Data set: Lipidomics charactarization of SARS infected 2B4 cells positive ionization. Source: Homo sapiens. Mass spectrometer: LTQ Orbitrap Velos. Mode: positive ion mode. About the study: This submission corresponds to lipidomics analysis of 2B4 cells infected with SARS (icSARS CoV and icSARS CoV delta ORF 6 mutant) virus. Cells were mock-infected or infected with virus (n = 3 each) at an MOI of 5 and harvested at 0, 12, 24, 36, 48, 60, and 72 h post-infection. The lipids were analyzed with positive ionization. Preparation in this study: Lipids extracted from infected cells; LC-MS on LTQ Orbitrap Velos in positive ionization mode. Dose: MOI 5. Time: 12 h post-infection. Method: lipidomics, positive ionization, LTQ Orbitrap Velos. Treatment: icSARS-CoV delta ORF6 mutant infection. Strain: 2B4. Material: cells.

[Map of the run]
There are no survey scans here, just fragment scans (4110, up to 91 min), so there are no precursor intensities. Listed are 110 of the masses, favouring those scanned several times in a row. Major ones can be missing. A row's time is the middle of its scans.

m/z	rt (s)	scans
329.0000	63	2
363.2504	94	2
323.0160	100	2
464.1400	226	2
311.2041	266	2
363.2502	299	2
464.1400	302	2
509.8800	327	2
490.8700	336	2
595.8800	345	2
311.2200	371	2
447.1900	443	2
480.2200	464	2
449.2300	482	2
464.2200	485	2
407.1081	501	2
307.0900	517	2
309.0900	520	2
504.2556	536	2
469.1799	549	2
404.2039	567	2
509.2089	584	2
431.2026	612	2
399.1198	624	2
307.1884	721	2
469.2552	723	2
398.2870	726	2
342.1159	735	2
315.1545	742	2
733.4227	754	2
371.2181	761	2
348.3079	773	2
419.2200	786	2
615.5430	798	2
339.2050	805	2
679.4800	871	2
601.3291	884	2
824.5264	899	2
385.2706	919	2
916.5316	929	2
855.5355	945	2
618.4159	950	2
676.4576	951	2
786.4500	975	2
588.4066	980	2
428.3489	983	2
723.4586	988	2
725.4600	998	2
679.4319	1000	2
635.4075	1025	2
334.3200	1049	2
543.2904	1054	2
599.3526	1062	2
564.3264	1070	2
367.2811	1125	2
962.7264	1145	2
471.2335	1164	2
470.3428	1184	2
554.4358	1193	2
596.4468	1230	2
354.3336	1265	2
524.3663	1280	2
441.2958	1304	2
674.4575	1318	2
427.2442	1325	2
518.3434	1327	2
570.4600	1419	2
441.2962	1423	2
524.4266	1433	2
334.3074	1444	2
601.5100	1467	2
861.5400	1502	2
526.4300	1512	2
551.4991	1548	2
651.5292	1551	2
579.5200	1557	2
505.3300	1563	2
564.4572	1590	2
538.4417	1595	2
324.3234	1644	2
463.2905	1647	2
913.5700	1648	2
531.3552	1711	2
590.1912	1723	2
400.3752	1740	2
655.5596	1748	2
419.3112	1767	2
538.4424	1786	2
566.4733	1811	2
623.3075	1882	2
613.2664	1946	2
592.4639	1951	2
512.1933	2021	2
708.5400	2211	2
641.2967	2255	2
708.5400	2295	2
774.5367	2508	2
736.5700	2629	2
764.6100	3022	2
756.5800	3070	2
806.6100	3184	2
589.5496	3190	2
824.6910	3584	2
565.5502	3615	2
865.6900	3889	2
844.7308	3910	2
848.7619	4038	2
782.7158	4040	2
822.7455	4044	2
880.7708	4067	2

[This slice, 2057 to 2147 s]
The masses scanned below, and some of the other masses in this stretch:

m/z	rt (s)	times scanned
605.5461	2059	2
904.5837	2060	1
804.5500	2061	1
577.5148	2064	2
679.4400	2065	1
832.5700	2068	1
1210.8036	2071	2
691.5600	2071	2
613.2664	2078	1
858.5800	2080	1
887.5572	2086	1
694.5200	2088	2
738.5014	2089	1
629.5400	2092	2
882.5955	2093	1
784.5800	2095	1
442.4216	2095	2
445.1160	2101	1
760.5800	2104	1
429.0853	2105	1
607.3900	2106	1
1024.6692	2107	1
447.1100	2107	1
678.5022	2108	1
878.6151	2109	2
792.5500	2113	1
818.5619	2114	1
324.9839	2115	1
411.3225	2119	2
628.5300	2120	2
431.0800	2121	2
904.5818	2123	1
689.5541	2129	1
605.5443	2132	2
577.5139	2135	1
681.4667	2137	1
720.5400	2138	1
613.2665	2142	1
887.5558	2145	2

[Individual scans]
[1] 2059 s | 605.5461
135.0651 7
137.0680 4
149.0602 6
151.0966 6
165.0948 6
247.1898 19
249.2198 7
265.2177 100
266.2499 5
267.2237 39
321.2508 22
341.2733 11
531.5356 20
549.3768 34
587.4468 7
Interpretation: The ion is C39H73O4+. This scan alone may not settle the call.

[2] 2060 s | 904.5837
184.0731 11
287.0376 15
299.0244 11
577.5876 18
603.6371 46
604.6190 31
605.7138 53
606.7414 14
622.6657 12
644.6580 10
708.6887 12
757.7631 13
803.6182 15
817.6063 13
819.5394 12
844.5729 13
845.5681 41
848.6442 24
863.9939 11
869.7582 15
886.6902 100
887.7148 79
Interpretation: Best ion formula, uncertain: C47H87NO13P+.

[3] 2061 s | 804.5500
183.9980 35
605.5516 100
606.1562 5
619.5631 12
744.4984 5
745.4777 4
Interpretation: Tentatively the lipid PC 38:7 (C46H78NO8P, [M+H]+). This scan alone may not settle the call.
Assigned peaks: 605.5516: C42H71NO+• | 619.5631: C40H75O4+ (C6H4NO4P lost) | 745.4777: C43H70O8P+ (C3H9N lost)

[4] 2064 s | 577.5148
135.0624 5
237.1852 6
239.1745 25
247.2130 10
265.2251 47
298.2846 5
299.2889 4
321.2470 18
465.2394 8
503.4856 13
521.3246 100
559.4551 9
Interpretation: The ion is C37H69O4+. This scan alone may not settle the call.

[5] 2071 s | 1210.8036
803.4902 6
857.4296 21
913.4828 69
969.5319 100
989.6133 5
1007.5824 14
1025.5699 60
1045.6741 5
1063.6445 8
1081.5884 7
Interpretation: Best ion formula, uncertain: C61H109N11NaO12+. This scan alone may not settle the call.
Assigned peaks: 857.4296: C39H62N8NaO12+ | 913.4828: C42H68N9NaO12+• | 969.5319: C45H74N10NaO12+
Chance of each structure for C61H109N11O12 [M+Na]+: Cyclosporin B, CC=CCC(C)C(O)C1C(=O)NC(C)C(=O)N(C)CC(=O)N(C)C(CC(C)C)C(=O)NC(C(C)C)C(=O)N(C)C(CC(C)C)C(=O)NC(C)C(=O)NC(C)C(=O)N(C)C(CC(C)C)C(=O)N(C)C(CC(C)C)C(=O)N(C)C(C(C)C)C(=O)N1C 0.04 | Cyclosporin E, CC=CCC(C)C(O)C1C(=O)NC(CC)C(=O)N(C)CC(=O)N(C)C(CC(C)C)C(=O)NC(C(C)C)C(=O)N(C)C(CC(C)C)C(=O)NC(C)C(=O)NC(C)C(=O)N(C)C(CC(C)C)C(=O)N(C)C(CC(C)C)C(=O)NC(C(C)C)C(=O)N1C 0.04 | cyclosporin A metabolite M21, CC=CCC(C)C(O)C1C(=O)NC(CC)C(=O)N(C)CC(=O)NC(CC(C)C)C(=O)NC(C(C)C)C(=O)N(C)C(CC(C)C)C(=O)NC(C)C(=O)NC(C)C(=O)N(C)C(CC(C)C)C(=O)N(C)C(CC(C)C)C(=O)N(C)C(C(C)C)C(=O)N1C 0.03 | other 0.89

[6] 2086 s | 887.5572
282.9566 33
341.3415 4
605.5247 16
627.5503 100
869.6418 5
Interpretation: Likely formula C45H85O13P ([M+Na]+, ion C45H85NaO13P+). Likely class: Glycerophospholipids. This scan alone may not settle the call.
Assigned peaks: 627.5503: C38H75O6+

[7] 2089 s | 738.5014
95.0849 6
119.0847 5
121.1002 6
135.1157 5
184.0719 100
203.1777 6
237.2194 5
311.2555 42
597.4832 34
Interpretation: The ion is C41H73NO8P+. Likely class: Glycerophospholipids.
Assigned peaks: 95.0849: C7H11+ | 119.0847: C9H11+ | 121.1002: C9H13+ | 135.1157: C10H15+ | 184.0719: C5H15NO4P+ | 203.1777: C15H23+ | 237.2194: C16H29O+ | 311.2555: C19H35O3+ | 597.4832: C39H65O4+ (C2H8NO4P lost)

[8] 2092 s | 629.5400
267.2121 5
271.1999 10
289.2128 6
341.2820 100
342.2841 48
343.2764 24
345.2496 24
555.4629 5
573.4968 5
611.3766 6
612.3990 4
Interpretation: Candidate ion formulas, none certain: C36H73N2O6+, score 0.27.

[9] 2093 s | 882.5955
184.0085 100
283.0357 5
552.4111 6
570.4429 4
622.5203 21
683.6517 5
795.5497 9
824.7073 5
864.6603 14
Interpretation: Best ion formula, uncertain: C52H85NO8P+. This scan alone may not settle the call.

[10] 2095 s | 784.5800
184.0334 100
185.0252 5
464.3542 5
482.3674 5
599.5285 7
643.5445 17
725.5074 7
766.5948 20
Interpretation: Best ion formula, uncertain: C44H83NO8P+. This scan alone may not settle the call.

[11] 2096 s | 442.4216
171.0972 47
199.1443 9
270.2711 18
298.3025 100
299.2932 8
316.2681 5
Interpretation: Best ion formula, uncertain: C27H56NO3+. Much of the strong signal is not assigned to this ion.

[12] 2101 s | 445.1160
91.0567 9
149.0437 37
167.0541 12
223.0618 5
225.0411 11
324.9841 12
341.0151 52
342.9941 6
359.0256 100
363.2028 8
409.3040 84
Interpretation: Reads as siloxane background ion.

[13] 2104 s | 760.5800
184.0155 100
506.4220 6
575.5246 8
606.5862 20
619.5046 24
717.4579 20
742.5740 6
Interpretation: Best ion formula, uncertain: C42H83NO8P+. This scan alone may not settle the call.

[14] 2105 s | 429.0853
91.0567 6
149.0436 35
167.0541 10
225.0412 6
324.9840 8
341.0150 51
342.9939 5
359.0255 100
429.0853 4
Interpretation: Reads as siloxane background ion.

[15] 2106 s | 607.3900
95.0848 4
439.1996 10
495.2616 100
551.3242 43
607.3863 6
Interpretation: Likely formula C38H55O4P ([M+H]+, ion C38H56O4P+).
Assigned peaks: 95.0848: C7H11+ | 439.1996: C26H32O4P+ (C12H24 lost) | 495.2616: C30H40O4P+ (C8H16 lost) | 551.3242: C34H48O4P+ (C4H8 lost) | 607.3863: C38H56O4P+ precursor
Chance of each structure for C38H55O4P [M+H]+: CC(C)(C)c1ccc(OP(=O)(Oc2ccc(C(C)(C)C)cc2C(C)(C)C)Oc2ccc(C(C)(C)C)cc2C(C)(C)C)cc1 (in silico) 0.16 | (2-tert-butylphenyl) bis(2,4-ditert-butylphenyl) phosphate, CC(C)(C)c1ccc(OP(=O)(Oc2ccccc2C(C)(C)C)Oc2ccc(C(C)(C)C)cc2C(C)(C)C)c(C(C)(C)C)c1 0.04 | other 0.80

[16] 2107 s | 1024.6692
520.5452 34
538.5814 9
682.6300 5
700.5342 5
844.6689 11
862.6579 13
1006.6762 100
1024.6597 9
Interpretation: Best ion formula, uncertain: C52H98NO18+. This scan alone may not settle the call.

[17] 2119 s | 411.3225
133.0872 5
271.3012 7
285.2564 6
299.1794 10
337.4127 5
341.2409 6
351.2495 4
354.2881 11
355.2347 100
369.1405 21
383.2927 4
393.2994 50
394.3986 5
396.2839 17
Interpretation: Best ion formula, uncertain: C28H43O2+. This scan alone may not settle the call.

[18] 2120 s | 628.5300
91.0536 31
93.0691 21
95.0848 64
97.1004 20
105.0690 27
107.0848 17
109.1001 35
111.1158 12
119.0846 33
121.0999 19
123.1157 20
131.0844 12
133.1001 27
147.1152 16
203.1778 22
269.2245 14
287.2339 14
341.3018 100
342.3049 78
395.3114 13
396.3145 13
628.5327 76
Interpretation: Low-mass fragments fit 147.1152 C11H15+, 133.1001 C10H13+, 131.0844 C10H11+, 123.1157 C9H15+, 121.0999 C9H13+, 119.0846 C9H11+, 111.1158 C8H15+, 109.1001 C8H13+, 107.0848 C8H11+, 105.0690 C8H9+, 97.1004 C7H13+, 95.0848 C7H11+, 93.0691 C7H9+, 91.0536 C7H7+. Often a marker: 91.0536 (benzyl or tropylium); isomers are possible.

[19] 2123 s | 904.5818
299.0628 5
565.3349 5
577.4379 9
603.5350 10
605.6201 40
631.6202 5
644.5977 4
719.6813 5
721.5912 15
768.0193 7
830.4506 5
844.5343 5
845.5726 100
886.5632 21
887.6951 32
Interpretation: Best ion formula, uncertain: C47H87NO13P+. This scan alone may not settle the call.
Assigned peaks: 565.3349: C31H49O9+ | 605.6201: C41H81O2+ | 721.5912: C44H81O7+ (C3H6NO6P lost) | 845.5726: C45H84NO11P+•

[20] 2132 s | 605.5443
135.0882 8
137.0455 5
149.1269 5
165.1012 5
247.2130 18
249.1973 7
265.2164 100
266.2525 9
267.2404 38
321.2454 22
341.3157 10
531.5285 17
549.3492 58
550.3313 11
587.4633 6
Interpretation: Best ion formula, uncertain: C39H73O4+.

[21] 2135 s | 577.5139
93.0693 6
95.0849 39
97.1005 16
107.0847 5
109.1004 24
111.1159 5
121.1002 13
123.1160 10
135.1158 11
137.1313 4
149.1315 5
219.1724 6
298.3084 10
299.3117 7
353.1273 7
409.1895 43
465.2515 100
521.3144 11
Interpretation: Best ion formula, uncertain: C37H69O4+. Much of the strong signal is not assigned to this ion.

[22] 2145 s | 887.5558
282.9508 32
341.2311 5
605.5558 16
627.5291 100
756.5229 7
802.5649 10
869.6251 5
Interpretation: Likely the lipid PI 38:4 (C47H83O13P, [M+H]+).
Assigned peaks: 341.2311: C19H33O5+ | 605.5558: C36H78O4P+ | 627.5291: C41H71O4+ | 802.5649: C44H83O10P+•

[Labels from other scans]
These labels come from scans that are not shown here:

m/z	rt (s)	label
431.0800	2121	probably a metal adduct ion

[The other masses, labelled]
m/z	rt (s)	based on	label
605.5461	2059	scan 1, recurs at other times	probably C39H73O4+ (perhaps background, or a peak's tail)
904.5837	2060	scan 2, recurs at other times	tentatively C47H87NO13P+ (perhaps background, or a peak's tail)
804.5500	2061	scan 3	tentatively PC 38:7, C46H78NO8P [M+H]+
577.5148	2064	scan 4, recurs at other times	probably C37H69O4+ (perhaps background, or a peak's tail)
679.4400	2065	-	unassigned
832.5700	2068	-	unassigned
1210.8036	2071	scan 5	tentatively C61H109N11NaO12+
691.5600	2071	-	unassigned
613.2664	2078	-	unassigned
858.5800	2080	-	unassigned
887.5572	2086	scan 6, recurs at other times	probably C45H85O13P [M+Na]+ (perhaps background, or a peak's tail)
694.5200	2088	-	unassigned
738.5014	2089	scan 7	C41H73NO8P+
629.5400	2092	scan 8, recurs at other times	unassigned (perhaps background, or a peak's tail)
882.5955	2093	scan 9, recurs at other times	tentatively C52H85NO8P+ (perhaps background, or a peak's tail)
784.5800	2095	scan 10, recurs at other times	tentatively C44H83NO8P+ (perhaps background, or a peak's tail)
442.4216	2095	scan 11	tentatively C27H56NO3+ (the spectrum may be mixed)
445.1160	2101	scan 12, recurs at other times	probably a siloxane background ion (perhaps background, or a peak's tail)
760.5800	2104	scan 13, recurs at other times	tentatively C42H83NO8P+ (perhaps background, or a peak's tail)
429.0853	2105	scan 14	probably a siloxane background ion
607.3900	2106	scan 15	probably C38H55O4P [M+H]+
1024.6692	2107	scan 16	tentatively C52H98NO18+
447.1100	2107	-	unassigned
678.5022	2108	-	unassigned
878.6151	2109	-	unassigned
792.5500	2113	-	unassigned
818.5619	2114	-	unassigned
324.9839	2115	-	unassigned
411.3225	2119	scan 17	tentatively C28H43O2+
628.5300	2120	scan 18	unassigned
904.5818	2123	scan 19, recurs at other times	tentatively C47H87NO13P+ (perhaps background, or a peak's tail)
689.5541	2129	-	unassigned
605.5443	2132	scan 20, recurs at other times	tentatively C39H73O4+ (perhaps background, or a peak's tail)
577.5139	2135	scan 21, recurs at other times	tentatively C37H69O4+ (the spectrum may be mixed) (perhaps background, or a peak's tail)
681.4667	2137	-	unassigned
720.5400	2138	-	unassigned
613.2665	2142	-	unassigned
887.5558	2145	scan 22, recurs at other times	likely PI 38:4, C47H83O13P [M+H]+ (perhaps background, or a peak's tail)